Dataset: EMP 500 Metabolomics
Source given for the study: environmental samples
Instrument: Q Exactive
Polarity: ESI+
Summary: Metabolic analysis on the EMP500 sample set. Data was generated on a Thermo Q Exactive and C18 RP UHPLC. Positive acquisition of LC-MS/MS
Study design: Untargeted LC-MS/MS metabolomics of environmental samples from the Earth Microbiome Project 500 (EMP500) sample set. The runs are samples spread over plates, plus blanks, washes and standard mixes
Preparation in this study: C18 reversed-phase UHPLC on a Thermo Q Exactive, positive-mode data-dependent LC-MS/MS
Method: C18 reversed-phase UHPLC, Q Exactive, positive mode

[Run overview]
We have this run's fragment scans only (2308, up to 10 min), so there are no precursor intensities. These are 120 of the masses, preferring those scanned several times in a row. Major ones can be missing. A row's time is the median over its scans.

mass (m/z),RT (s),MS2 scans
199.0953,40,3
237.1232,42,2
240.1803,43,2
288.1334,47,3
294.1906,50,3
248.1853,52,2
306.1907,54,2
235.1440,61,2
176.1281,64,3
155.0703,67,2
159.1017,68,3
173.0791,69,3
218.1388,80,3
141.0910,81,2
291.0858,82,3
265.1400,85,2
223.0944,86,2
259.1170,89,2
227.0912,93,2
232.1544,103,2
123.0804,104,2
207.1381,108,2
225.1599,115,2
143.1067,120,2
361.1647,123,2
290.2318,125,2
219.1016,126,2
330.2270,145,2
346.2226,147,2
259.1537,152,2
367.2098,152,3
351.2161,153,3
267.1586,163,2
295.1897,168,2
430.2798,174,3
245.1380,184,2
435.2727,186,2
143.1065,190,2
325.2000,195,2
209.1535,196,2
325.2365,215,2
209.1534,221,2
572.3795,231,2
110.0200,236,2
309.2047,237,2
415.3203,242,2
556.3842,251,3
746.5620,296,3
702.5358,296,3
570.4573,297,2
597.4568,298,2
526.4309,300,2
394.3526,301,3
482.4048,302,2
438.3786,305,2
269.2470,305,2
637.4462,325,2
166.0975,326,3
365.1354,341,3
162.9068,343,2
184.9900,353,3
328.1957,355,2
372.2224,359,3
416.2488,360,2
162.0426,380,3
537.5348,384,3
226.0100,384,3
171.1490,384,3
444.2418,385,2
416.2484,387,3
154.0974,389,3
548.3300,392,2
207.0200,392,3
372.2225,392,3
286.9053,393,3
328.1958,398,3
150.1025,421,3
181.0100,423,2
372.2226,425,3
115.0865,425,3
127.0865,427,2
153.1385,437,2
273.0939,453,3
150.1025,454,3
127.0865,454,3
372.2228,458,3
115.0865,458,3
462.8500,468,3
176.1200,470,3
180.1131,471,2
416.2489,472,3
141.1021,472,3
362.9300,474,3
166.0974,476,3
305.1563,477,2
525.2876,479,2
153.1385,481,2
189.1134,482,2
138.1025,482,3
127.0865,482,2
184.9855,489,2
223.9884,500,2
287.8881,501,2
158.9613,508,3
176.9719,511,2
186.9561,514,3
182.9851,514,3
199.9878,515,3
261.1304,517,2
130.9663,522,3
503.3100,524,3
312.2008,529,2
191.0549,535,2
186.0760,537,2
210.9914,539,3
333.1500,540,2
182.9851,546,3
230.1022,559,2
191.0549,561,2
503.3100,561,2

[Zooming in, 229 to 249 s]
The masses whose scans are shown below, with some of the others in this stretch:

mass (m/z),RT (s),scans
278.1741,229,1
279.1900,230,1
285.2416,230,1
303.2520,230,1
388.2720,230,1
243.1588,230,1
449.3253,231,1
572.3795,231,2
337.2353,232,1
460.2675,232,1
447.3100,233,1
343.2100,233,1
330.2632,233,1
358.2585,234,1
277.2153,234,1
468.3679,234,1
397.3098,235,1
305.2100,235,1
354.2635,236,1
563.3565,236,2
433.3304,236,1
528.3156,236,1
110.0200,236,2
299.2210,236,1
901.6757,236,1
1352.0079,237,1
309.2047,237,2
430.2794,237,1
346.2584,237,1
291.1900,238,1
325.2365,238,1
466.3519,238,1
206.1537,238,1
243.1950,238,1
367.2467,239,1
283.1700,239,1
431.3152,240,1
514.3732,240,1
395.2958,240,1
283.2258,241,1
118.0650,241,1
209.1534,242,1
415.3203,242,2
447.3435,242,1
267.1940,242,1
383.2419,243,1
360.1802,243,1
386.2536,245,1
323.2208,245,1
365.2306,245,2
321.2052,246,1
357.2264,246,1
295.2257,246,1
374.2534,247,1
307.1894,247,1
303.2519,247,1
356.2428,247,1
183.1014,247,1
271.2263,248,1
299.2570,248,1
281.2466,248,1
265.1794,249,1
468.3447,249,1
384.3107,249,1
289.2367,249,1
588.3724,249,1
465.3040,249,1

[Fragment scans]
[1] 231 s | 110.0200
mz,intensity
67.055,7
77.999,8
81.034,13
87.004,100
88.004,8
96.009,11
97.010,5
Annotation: No formula scored well. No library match.

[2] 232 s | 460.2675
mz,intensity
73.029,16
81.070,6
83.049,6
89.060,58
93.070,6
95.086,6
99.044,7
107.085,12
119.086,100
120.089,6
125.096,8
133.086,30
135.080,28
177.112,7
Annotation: By mass alone: 133.086 C6H13O3+, 125.096 C8H13O+, 119.086 C9H11+, 107.085 C8H11+, 99.044 C5H7O2+, 95.086 C7H11+, 93.070 C7H9+, 89.060 C4H9O2+, 83.049 C5H7O+, 81.070 C6H9+, 73.029 C3H5O2+. Ranked ion formulas (unconfirmed): C26H38NO6+, score 0.21. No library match.

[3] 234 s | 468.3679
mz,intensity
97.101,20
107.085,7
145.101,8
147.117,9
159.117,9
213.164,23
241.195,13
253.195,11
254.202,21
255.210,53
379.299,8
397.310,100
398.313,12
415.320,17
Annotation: Formula C27H46O5, ion [M+NH4]+. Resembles trihydroxycholestanoic acid (CC(CCCC(C)C1CCC2C3C(O)CC4CC(O)CCC4(C)C3CC(O)C12C)C(=O)O) but not peak for peak; possibly an isomer. (Lipids and lipid-like molecules > Steroids and steroid derivatives).
Fragment ions: 97.101 = C7H13+ | 107.085 = C8H11+ | 145.101 = C11H13+ | 147.117 = C11H15+ | 159.117 = C12H15+ | 213.164 = C16H21+ | 241.195 = C18H25+ | 253.195 = C19H25+ | 254.202 = C19H26+• | 255.210 = C19H27+ | 379.299 = C27H39O+ | 397.310 = C27H41O2+ | 415.320 = C27H43O3+ (loss of 2 H2O + NH3)

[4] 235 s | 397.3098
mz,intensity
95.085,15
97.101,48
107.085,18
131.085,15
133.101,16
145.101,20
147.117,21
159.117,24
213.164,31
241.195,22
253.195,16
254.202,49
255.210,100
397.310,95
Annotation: The ion is C27H41O2+. Likely class: Steroids and steroid derivatives. Possibly formed in the source.
Fragment ions: 95.085 = C7H11+ | 97.101 = C7H13+ | 107.085 = C8H11+ | 131.085 = C10H11+ | 133.101 = C10H13+ | 145.101 = C11H13+ | 147.117 = C11H15+ | 159.117 = C12H15+ | 213.164 = C16H21+ (loss of C11H20O2) | 241.195 = C18H25+ (loss of C9H16O2) | 253.195 = C19H25+ (loss of C8H16O2) | 254.202 = C19H26+• | 255.210 = C19H27+ (loss of C8H14O2) | 397.310 = precursor

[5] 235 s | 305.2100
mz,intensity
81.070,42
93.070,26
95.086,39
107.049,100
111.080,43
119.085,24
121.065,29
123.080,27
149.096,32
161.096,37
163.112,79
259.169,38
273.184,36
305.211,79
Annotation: Best ion formula, uncertain: C19H29O3+.
Fragment ions: 81.070 = C6H9+ | 93.070 = C7H9+ | 95.086 = C7H11+ | 107.049 = C7H7O+ (loss of C12H22O2) | 111.080 = C7H11O+ (loss of C12H18O2) | 119.085 = C9H11+ (loss of C10H18O3) | 121.065 = C8H9O+ (loss of C11H20O2) | 123.080 = C8H11O+ (loss of C11H18O2) | 149.096 = C10H13O+ (loss of C9H16O2) | 161.096 = C11H13O+ (loss of C8H16O2) | 163.112 = C11H15O+ (loss of C8H14O2) | 259.169 = C17H23O2+ (loss of C2H6O) | 273.184 = C18H25O2+ (loss of CH4O) | 305.211 = precursor

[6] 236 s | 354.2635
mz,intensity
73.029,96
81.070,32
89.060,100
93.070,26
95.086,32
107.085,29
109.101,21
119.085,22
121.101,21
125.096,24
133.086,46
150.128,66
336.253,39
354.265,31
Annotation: The ion is C20H36NO4+.
Fragment ions: 73.029 = C3H5O2+ | 81.070 = C6H9+ | 93.070 = C7H9+ | 95.086 = C7H11+ | 107.085 = C8H11+ | 109.101 = C8H13+ | 119.085 = C9H11+ | 121.101 = C9H13+ | 125.096 = C8H13O+ | 150.128 = C10H16N+ | 336.253 = C20H34NO3+ (loss of H2O) | 354.265 = precursor

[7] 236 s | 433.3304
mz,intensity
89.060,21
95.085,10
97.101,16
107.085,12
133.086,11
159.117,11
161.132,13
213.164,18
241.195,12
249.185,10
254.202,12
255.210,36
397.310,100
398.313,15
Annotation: Appears at about the same time as scan 3, and together they fit one molecule, C27H46O5, as [M+NH4]+ there and [M+H-H2O]+ here. The ion is then C27H45O4+.
Possible structures (probability): CC(CCCC(C)C1C(O)CC2C3C(O)CC4CC(O)CCC4(C)C3CCC21C)C(=O)O as [M+H-H2O]+: 0.19 | 3beta,4beta-dihydroxycholest-5-en-26-oate, CC(CCCC(C)C1CCC2C3CC=C4C(O)C(O)CCC4(C)C3CCC12C)C(=O)O as [M+H]+: 0.05 | CC(CCCC(C)C1CC(O)C2C3C(O)CC4CC(O)CCC4(C)C3CCC12C)C(=O)O as [M+H-H2O]+: 0.03 | other: 0.73
Fragment ions: 95.085 = C7H11+ | 97.101 = C7H13+ | 107.085 = C8H11+ | 159.117 = C12H15+ | 161.132 = C12H17+ | 213.164 = C16H21+ | 241.195 = C18H25+ (loss of C9H20O4) | 249.185 = C16H25O2+ (loss of C11H20O2) | 254.202 = C19H26+• | 255.210 = C19H27+ (loss of C8H18O4) | 397.310 = C27H41O2+ (loss of 2 H2O)

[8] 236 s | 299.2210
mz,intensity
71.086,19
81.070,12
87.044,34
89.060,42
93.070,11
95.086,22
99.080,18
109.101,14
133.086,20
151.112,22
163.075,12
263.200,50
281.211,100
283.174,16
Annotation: Likely formula C17H30O4 ([M+H]+, ion C17H31O4+).
Fragment ions: 71.086 = C5H11+ | 81.070 = C6H9+ | 87.044 = C4H7O2+ | 93.070 = C7H9+ | 95.086 = C7H11+ | 99.080 = C6H11O+ | 109.101 = C8H13+ (loss of C9H18O4) | 151.112 = C10H15O+ (loss of C7H16O3) | 163.075 = C10H11O2+ | 263.200 = C17H27O2+ (loss of 2 H2O) | 281.211 = C17H29O3+ (loss of H2O)

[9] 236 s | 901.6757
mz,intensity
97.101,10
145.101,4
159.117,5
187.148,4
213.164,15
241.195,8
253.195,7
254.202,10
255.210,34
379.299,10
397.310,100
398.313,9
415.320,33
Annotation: Appears at about the same time as scan 3, and together they fit one molecule, C27H46O5, as [M+NH4]+ there and [2M+H]+ here. That would make the ion C54H93O10+.
Possible structures for C27H46O5 [2M+H]+ (probability): CC(CCCC(C)C1C(O)CC2C3C(O)CC4CC(O)CCC4(C)C3CCC21C)C(=O)O: 0.24 | trihydroxycholestanoic acid, CC(CCCC(C)C1CCC2C3C(O)CC4CC(O)CCC4(C)C3CC(O)C12C)C(=O)O: 0.13 | CC(CCCC(C)C1CC(O)C2C3C(O)CC4CC(O)CCC4(C)C3CCC12C)C(=O)O: 0.04 | other: 0.59
Fragment ions: 97.101 = C7H13+ | 145.101 = C11H13+ | 159.117 = C12H15+ | 187.148 = C14H19+ | 213.164 = C16H21+ | 241.195 = C18H25+ | 253.195 = C19H25+ | 254.202 = C19H26+• | 255.210 = C19H27+ | 379.299 = C27H39O+ | 397.310 = C27H41O2+ | 415.320 = C27H43O3+

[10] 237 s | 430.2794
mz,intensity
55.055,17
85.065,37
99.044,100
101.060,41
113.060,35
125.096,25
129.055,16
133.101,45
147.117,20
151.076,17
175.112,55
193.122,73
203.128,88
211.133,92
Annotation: Likely formula C22H36O7 ([M+NH4]+, ion C22H40NO7+).
Fragment ions: 55.055 = C4H7+ | 85.065 = C5H9O+ | 99.044 = C5H7O2+ | 101.060 = C5H9O2+ | 113.060 = C6H9O2+ | 125.096 = C8H13O+ | 129.055 = C6H9O3+ | 133.101 = C10H13+ | 147.117 = C11H15+ | 151.076 = C9H11O2+ | 175.112 = C12H15O+ | 193.122 = C12H17O2+ | 203.128 = C10H19O4+ | 211.133 = C12H19O3+

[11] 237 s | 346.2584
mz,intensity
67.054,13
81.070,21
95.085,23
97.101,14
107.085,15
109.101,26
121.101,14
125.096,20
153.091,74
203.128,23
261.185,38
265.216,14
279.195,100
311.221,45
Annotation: The ion is C18H36NO5+.
Fragment ions: 67.054 = C5H7+ | 81.070 = C6H9+ | 95.085 = C7H11+ | 97.101 = C7H13+ | 107.085 = C8H11+ | 109.101 = C8H13+ | 121.101 = C9H13+ | 125.096 = C8H13O+ | 153.091 = C9H13O2+ | 203.128 = C10H19O4+ (loss of C8H17NO) | 261.185 = C17H25O2+ | 265.216 = C17H29O2+ | 279.195 = C17H27O3+ | 311.221 = C18H31O4+ (loss of H2O + NH3)

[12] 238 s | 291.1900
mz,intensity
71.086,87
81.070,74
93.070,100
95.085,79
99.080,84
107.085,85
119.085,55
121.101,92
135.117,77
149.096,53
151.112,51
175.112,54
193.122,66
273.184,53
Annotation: By mass alone: 135.117 C10H15+, 121.101 C9H13+, 119.085 C9H11+, 107.085 C8H11+, 99.080 C6H11O+, 95.085 C7H11+, 93.070 C7H9+, 81.070 C6H9+, 71.086 C5H11+. Ranked ion formulas (unconfirmed): C13H27N2O5+, score 0.12. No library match.

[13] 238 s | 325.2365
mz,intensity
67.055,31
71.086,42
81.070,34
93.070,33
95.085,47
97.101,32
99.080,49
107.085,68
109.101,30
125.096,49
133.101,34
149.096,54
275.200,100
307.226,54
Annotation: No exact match. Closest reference: FA 18:2;O3 ([M+H-H2O]+ 311.2217), shifted by +14.0157 (+CH2). (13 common, 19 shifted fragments) Ion formula C19H33O4+. Treat the relationship as a lead only.
Fragment ions: 67.055 = C5H7+ | 81.070 = C6H9+ | 93.070 = C7H9+ | 95.085 = C7H11+ | 97.101 = C7H13+ | 107.085 = C8H11+ | 109.101 = C8H13+ | 125.096 = C8H13O+ | 133.101 = C10H13+ (loss of C9H20O4) | 149.096 = C10H13O+ (loss of C9H20O3) | 275.200 = C18H27O2+ | 307.226 = C19H31O3+ (loss of H2O)

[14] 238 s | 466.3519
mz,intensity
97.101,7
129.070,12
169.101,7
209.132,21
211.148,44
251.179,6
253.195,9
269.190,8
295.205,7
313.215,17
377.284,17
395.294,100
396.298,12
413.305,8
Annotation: Likely formula C27H44O5 ([M+NH4]+, ion C27H48NO5+). Likely class: Steroids and steroid derivatives.
Possible structures for C27H44O5 [M+NH4]+ (probability): 7beta,12alpha-Dihydroxy-3-oxo-5beta-cholestan-26-oic acid, CC(CCCC(C)C1CCC2C3C(O)CC4CC(=O)CCC4(C)C3CC(O)C12C)C(=O)O: 0.09 | CC(C)CC1(O)CC(C)C2C1C(=O)C1C3C(O)C(O)C4CC(O)CCC4(C)C3CCC12C: 0.04 | other: 0.87
Fragment ions: 97.101 = C7H13+ | 129.070 = C10H9+ | 169.101 = C13H13+ | 209.132 = C16H17+ | 211.148 = C16H19+ | 251.179 = C19H23+ | 253.195 = C19H25+ | 377.284 = C27H37O+ | 395.294 = C27H39O2+ | 413.305 = C27H41O3+ (loss of 2 H2O + NH3)

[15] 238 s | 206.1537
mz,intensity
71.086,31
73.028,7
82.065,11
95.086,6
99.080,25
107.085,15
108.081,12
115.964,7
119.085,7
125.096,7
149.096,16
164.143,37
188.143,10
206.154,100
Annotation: Likely formula C13H19NO ([M+H]+, ion C13H20NO+).
Fragment ions: 71.086 = C5H11+ (loss of C8H9NO) | 82.065 = C5H8N+ (loss of C8H12O) | 95.086 = C7H11+ (loss of C6H9NO) | 99.080 = C6H11O+ (loss of C7H9N) | 107.085 = C8H11+ (loss of C5H9NO) | 108.081 = C7H10N+ (loss of C6H10O) | 119.085 = C9H11+ (loss of C4H9NO) | 125.096 = C8H13O+ (loss of C5H7N) | 149.096 = C10H13O+ (loss of C3H7N) | 164.143 = C11H18N+ (loss of C2H2O) | 188.143 = C13H18N+ (loss of H2O) | 206.154 = precursor

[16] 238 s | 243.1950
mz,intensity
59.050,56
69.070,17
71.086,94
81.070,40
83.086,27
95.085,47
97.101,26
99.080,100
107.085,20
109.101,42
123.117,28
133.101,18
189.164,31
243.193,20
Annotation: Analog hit: FA 18:2;O | [M+H]+ | delta -54.0470 | -C4H6. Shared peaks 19, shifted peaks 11. So [M+H]+ of C14H26O3. The formula is firmer than the structure.
Fragment ions: 69.070 = C5H9+ (loss of C9H18O3) | 71.086 = C5H11+ (loss of C9H16O3) | 81.070 = C6H9+ (loss of C8H18O3) | 83.086 = C6H11+ (loss of C8H16O3) | 95.085 = C7H11+ (loss of C7H16O3) | 97.101 = C7H13+ (loss of C7H14O3) | 99.080 = C6H11O+ (loss of C8H16O2) | 107.085 = C8H11+ | 109.101 = C8H13+ (loss of C6H14O3) | 123.117 = C9H15+ (loss of C5H12O3) | 133.101 = C10H13+ | 189.164 = C14H21+ (loss of 3 H2O) | 243.193 = precursor

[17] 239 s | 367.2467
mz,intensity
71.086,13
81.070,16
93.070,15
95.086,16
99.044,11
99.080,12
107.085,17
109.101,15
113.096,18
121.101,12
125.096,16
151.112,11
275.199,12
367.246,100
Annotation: The ion is C21H35O5+.
Fragment ions: 71.086 = C5H11+ | 81.070 = C6H9+ | 93.070 = C7H9+ | 95.086 = C7H11+ | 99.044 = C5H7O2+ | 99.080 = C6H11O+ | 107.085 = C8H11+ | 109.101 = C8H13+ | 113.096 = C7H13O+ | 121.101 = C9H13+ | 125.096 = C8H13O+ | 151.112 = C10H15O+ | 275.199 = C18H27O2+ (loss of C3H8O3) | 367.246 = precursor

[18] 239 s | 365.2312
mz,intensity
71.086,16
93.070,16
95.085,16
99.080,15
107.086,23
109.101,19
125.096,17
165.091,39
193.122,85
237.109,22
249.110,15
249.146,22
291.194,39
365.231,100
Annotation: The ion is C21H33O5+. A better scan would help confirm this.
Fragment ions: 71.086 = C5H11+ | 93.070 = C7H9+ | 95.085 = C7H11+ | 99.080 = C6H11O+ | 107.086 = C8H11+ | 109.101 = C8H13+ | 125.096 = C8H13O+ | 165.091 = C10H13O2+ | 193.122 = C12H17O2+ (loss of C9H16O3) | 291.194 = C18H27O3+ (loss of C3H6O2) | 365.231 = precursor

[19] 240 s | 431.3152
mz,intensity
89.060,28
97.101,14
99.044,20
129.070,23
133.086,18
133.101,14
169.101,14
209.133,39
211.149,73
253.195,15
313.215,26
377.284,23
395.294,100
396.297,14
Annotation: The ion is C27H43O4+. Likely class: Steroids and steroid derivatives.
Fragment ions: 97.101 = C7H13+ | 99.044 = C5H7O2+ | 129.070 = C10H9+ | 133.101 = C10H13+ | 169.101 = C13H13+ | 209.133 = C16H17+ | 211.149 = C16H19+ | 253.195 = C19H25+ (loss of C8H18O4) | 313.215 = C21H29O2+ (loss of C6H14O2) | 377.284 = C27H37O+ (loss of 3 H2O) | 395.294 = C27H39O2+ (loss of 2 H2O)

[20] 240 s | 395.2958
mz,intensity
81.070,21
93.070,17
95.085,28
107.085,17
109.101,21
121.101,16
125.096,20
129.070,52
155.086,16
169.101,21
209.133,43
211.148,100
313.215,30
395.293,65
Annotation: The ion is C27H39O2+. Likely class: Steroids and steroid derivatives. Possibly formed in the source.
Fragment ions: 81.070 = C6H9+ | 93.070 = C7H9+ | 95.085 = C7H11+ | 107.085 = C8H11+ | 109.101 = C8H13+ | 121.101 = C9H13+ | 125.096 = C8H13O+ | 129.070 = C10H9+ | 155.086 = C12H11+ | 169.101 = C13H13+ | 209.133 = C16H17+ (loss of C11H22O2) | 211.148 = C16H19+ (loss of C11H20O2) | 313.215 = C21H29O2+ (loss of C6H10) | 395.293 = precursor

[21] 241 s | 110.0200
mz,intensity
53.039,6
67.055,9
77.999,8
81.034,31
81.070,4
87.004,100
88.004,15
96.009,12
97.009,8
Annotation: No formula scored well. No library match.

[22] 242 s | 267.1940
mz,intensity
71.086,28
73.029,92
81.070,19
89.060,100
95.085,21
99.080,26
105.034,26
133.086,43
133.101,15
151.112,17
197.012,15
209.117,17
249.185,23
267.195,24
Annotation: The ion is C16H27O3+.
Fragment ions: 71.086 = C5H11+ (loss of C11H16O3) | 73.029 = C3H5O2+ (loss of C13H22O) | 81.070 = C6H9+ (loss of C10H18O3) | 95.085 = C7H11+ (loss of C9H16O3) | 99.080 = C6H11O+ (loss of C10H16O2) | 105.034 = C7H5O+ | 133.101 = C10H13+ (loss of C6H14O3) | 151.112 = C10H15O+ (loss of C6H12O2) | 209.117 = C12H17O3+ (loss of C4H10) | 249.185 = C16H25O2+ (loss of H2O) | 267.195 = precursor

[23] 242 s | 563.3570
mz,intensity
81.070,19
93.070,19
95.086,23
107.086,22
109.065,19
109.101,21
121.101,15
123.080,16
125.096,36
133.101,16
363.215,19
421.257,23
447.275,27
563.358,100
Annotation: Ranked ion formulas (unconfirmed): C32H51O8+, score 0.84. Under C32H51O8+: peaks explained: 447.275 C26H39O6+, 421.257 C24H37O6+, 363.215 C21H31O5+, 133.101 C10H13+, 125.096 C8H13O+, 123.080 C8H11O+, 121.101 C9H13+, 109.101 C8H13+, 109.065 C7H9O+, 107.086 C8H11+, 95.086 C7H11+, 93.070 C7H9+, 81.070 C6H9+. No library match.

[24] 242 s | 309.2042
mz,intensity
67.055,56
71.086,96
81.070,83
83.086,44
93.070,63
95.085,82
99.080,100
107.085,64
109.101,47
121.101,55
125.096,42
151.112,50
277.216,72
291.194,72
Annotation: The ion is C18H29O4+.
Fragment ions: 67.055 = C5H7+ | 71.086 = C5H11+ | 81.070 = C6H9+ | 83.086 = C6H11+ | 93.070 = C7H9+ | 95.085 = C7H11+ | 99.080 = C6H11O+ | 107.085 = C8H11+ | 109.101 = C8H13+ | 121.101 = C9H13+ (loss of C9H16O4) | 125.096 = C8H13O+ (loss of C10H16O3) | 151.112 = C10H15O+ (loss of C8H14O3) | 291.194 = C18H27O3+ (loss of H2O)

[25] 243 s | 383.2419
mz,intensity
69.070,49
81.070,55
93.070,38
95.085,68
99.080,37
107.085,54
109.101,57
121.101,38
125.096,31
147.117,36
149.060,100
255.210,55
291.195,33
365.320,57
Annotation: Best ion formula, uncertain: C21H35O6+. A better scan would help confirm this.
Fragment ions: 69.070 = C5H9+ | 81.070 = C6H9+ | 93.070 = C7H9+ | 95.085 = C7H11+ | 99.080 = C6H11O+ | 107.085 = C8H11+ | 109.101 = C8H13+ | 121.101 = C9H13+ | 125.096 = C8H13O+ | 147.117 = C11H15+ | 149.060 = C9H9O2+ | 255.210 = C19H27+ | 291.195 = C18H27O3+ (loss of C3H8O3)

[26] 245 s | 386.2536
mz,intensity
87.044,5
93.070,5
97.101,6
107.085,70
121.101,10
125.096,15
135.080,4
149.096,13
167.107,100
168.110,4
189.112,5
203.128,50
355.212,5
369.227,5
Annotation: The ion is C20H36NO6+.
Fragment ions: 87.044 = C4H7O2+ | 93.070 = C7H9+ | 97.101 = C7H13+ | 107.085 = C8H11+ | 121.101 = C9H13+ | 125.096 = C8H13O+ | 135.080 = C9H11O+ | 149.096 = C10H13O+ | 167.107 = C10H15O2+ | 189.112 = C9H17O4+ (loss of C11H19NO2) | 203.128 = C10H19O4+ (loss of C10H17NO2) | 355.212 = C19H31O6+ (loss of CH5N) | 369.227 = C20H33O6+ (loss of NH3)

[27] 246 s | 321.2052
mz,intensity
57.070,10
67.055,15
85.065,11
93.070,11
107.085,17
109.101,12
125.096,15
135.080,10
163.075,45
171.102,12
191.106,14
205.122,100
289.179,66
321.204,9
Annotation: The ion is C19H29O4+.
Fragment ions: 57.070 = C4H9+ | 67.055 = C5H7+ | 85.065 = C5H9O+ | 93.070 = C7H9+ | 107.085 = C8H11+ | 109.101 = C8H13+ | 125.096 = C8H13O+ (loss of C11H16O3) | 135.080 = C9H11O+ (loss of C10H18O3) | 163.075 = C10H11O2+ (loss of C9H18O2) | 171.102 = C9H15O3+ (loss of C10H14O) | 191.106 = C12H15O2+ (loss of C7H14O2) | 205.122 = C13H17O2+ (loss of C6H12O2) | 289.179 = C18H25O3+ (loss of CH4O) | 321.204 = precursor

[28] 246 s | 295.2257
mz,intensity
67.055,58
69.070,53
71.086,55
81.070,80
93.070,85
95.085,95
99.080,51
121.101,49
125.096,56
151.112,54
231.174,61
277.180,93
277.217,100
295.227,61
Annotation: The ion is C18H31O3+.
Fragment ions: 67.055 = C5H7+ | 69.070 = C5H9+ | 71.086 = C5H11+ | 81.070 = C6H9+ | 93.070 = C7H9+ | 95.085 = C7H11+ | 99.080 = C6H11O+ (loss of C12H20O2) | 121.101 = C9H13+ (loss of C9H18O3) | 125.096 = C8H13O+ (loss of C10H18O2) | 151.112 = C10H15O+ (loss of C8H16O2) | 231.174 = C16H23O+ | 277.217 = C18H29O2+ (loss of H2O) | 295.227 = precursor

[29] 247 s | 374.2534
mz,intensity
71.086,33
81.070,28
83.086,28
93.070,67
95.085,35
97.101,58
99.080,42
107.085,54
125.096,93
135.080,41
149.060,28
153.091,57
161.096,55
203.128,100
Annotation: Likely formula C19H32O6 ([M+NH4]+, ion C19H36NO6+).
Fragment ions: 71.086 = C5H11+ | 81.070 = C6H9+ | 83.086 = C6H11+ | 93.070 = C7H9+ | 95.085 = C7H11+ | 97.101 = C7H13+ | 99.080 = C6H11O+ | 107.085 = C8H11+ | 125.096 = C8H13O+ | 135.080 = C9H11O+ | 149.060 = C9H9O2+ | 153.091 = C9H13O2+ | 161.096 = C11H13O+ | 203.128 = C10H19O4+ (loss of C9H17NO2)

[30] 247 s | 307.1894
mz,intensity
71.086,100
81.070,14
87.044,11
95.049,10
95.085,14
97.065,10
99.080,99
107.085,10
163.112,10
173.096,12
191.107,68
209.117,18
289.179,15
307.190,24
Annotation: The ion is C18H27O4+. Possibly formed in the source.
Fragment ions: 71.086 = C5H11+ | 81.070 = C6H9+ | 87.044 = C4H7O2+ | 95.049 = C6H7O+ | 95.085 = C7H11+ | 97.065 = C6H9O+ | 99.080 = C6H11O+ | 107.085 = C8H11+ | 163.112 = C11H15O+ (loss of C7H12O3) | 173.096 = C12H13O+ (loss of C6H14O3) | 191.107 = C12H15O2+ (loss of C6H12O2) | 209.117 = C12H17O3+ (loss of C6H10O) | 289.179 = C18H25O3+ (loss of H2O) | 307.190 = precursor

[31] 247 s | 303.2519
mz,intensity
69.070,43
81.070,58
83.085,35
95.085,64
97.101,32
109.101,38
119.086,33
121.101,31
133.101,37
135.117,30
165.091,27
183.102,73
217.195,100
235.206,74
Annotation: Likely formula C17H34O4 ([M+H]+, ion C17H35O4+). Likely class: Fatty Acyls.
Possible structures for C17H34O4 [M+H]+ (probability): methyl 10,16-dihydroxyhexadecanoate, COC(=O)CCCCCCCCC(O)CCCCCCO: 0.28 | methyl 9,16-dihydroxyhexadecanoate, COC(=O)CCCCCCCC(O)CCCCCCCO: 0.14 | methyl 7,16-dihydroxyhexadecanoate, COC(=O)CCCCCC(O)CCCCCCCCCO: 0.04 | methyl 8,16-dihydroxyhexadecanoate, COC(=O)CCCCCCC(O)CCCCCCCCO: 0.03 | other: 0.51
Fragment ions: 69.070 = C5H9+ | 81.070 = C6H9+ | 83.085 = C6H11+ | 95.085 = C7H11+ | 97.101 = C7H13+ | 109.101 = C8H13+ | 119.086 = C9H11+ | 121.101 = C9H13+ | 133.101 = C10H13+ | 135.117 = C10H15+ | 217.195 = C16H25+ | 235.206 = C16H27O+

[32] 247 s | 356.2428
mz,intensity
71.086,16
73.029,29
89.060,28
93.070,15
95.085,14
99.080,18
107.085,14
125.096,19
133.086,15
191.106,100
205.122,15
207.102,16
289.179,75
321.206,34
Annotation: Likely formula C19H30O5 ([M+NH4]+, ion C19H34NO5+).
Fragment ions: 71.086 = C5H11+ | 73.029 = C3H5O2+ | 93.070 = C7H9+ | 95.085 = C7H11+ | 99.080 = C6H11O+ | 107.085 = C8H11+ | 125.096 = C8H13O+ | 191.106 = C12H15O2+ | 289.179 = C18H25O3+ | 321.206 = C19H29O4+ (loss of H2O + NH3)

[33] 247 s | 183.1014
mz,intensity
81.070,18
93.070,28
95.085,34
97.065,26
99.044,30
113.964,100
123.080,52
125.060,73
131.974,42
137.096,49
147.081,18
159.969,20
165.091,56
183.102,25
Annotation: Likely formula C10H14O3 ([M+H]+, ion C10H15O3+).
Fragment ions: 81.070 = C6H9+ (loss of C4H6O3) | 93.070 = C7H9+ (loss of C3H6O3) | 95.085 = C7H11+ (loss of C3H4O3) | 97.065 = C6H9O+ (loss of C4H6O2) | 99.044 = C5H7O2+ (loss of C5H8O) | 123.080 = C8H11O+ (loss of C2H4O2) | 125.060 = C7H9O2+ (loss of C3H6O) | 137.096 = C9H13O+ (loss of CH2O2) | 147.081 = C10H11O+ (loss of 2 H2O) | 165.091 = C10H13O2+ (loss of H2O) | 183.102 = precursor

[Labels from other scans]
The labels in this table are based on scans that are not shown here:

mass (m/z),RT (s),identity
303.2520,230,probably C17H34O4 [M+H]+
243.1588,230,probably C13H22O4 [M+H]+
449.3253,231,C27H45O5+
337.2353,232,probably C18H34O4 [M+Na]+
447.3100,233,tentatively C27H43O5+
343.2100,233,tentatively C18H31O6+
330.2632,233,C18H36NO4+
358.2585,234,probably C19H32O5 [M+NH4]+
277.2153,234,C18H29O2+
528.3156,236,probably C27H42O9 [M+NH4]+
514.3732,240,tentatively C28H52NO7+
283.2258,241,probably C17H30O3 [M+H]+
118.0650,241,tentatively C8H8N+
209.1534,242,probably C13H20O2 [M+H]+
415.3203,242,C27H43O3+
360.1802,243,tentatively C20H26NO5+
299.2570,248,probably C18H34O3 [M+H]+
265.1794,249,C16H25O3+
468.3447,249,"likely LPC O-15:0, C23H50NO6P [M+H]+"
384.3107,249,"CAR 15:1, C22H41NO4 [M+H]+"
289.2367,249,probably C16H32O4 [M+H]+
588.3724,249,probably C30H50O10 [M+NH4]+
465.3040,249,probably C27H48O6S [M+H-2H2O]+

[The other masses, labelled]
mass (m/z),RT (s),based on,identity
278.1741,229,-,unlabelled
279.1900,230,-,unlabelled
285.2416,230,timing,probably [M+H-H2O]+ of the molecule that gives 303.2520 (C17H34O4)
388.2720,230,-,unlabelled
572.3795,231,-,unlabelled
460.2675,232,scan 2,unlabelled
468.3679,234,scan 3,"tentatively trihydroxycholestanoic acid or an isomer, C27H46O5 [M+NH4]+"
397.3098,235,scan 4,C27H41O2+
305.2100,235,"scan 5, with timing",probably [M+H-2H2O]+ of the molecule that gives 358.2585 (C19H32O5)
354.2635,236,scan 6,C20H36NO4+
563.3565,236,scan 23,unlabelled
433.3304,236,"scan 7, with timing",probably [M+H-H2O]+ of the molecule that gives 468.3679 (tentatively trihydroxycholestanoic acid or an isomer)
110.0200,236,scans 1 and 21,unlabelled
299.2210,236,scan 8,probably C17H30O4 [M+H]+
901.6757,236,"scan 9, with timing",probably [2M+H]+ of the molecule that gives 468.3679 (tentatively trihydroxycholestanoic acid or an isomer)
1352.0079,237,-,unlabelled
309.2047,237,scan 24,C18H29O4+
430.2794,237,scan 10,probably C22H36O7 [M+NH4]+
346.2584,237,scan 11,C18H36NO5+
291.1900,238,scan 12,unlabelled
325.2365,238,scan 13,C19H33O4+
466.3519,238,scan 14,probably C27H44O5 [M+NH4]+
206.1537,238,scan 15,probably C13H19NO [M+H]+
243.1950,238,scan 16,probably C14H26O3 [M+H]+
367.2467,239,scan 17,C21H35O5+
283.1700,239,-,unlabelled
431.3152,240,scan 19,C27H43O4+
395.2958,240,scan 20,C27H39O2+
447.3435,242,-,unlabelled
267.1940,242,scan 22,C16H27O3+
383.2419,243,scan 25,tentatively C21H35O6+
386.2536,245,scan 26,C20H36NO6+
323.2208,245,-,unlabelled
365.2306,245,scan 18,probably C21H33O5+
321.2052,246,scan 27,C19H29O4+
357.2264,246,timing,probably [M+H]+ of the molecule that gives 374.2534 (C19H32O6)
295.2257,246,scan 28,C18H31O3+
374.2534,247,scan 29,probably C19H32O6 [M+NH4]+
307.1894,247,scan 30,C18H27O4+
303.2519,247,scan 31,probably C17H34O4 [M+H]+
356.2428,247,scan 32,probably C19H30O5 [M+NH4]+
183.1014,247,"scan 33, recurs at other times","probably C10H14O3 [M+H]+ (perhaps background, or a peak's tail)"
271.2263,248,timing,probably [M+H-H2O]+ of the molecule that gives 289.2367 (C16H32O4)
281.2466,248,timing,probably [M+H-H2O]+ of the molecule that gives 299.2570 (C18H34O3)

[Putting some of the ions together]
- At 230 s, 2 masses probably come from one molecule, C17H34O4: 303.2520 [M+H]+ and 285.2416 [M+H-H2O]+.
- At 234 s, 2 masses probably come from one molecule, C19H32O5: 358.2585 [M+NH4]+ and 305.2100 [M+H-2H2O]+.
- At 234 s, 3 masses probably come from one molecule, tentatively trihydroxycholestanoic acid or an isomer (C27H46O5): 468.3679 [M+NH4]+, 433.3304 [M+H-H2O]+ and 901.6757 [2M+H]+.
- At 247 s, 2 masses probably come from one molecule, C19H32O6: 374.2534 [M+NH4]+ and 357.2264 [M+H]+.
- At 248 s, 2 masses probably come from one molecule, C18H34O3: 299.2570 [M+H]+ and 281.2466 [M+H-H2O]+.
- At 249 s, 2 masses probably come from one molecule, C16H32O4: 289.2367 [M+H]+ and 271.2263 [M+H-H2O]+.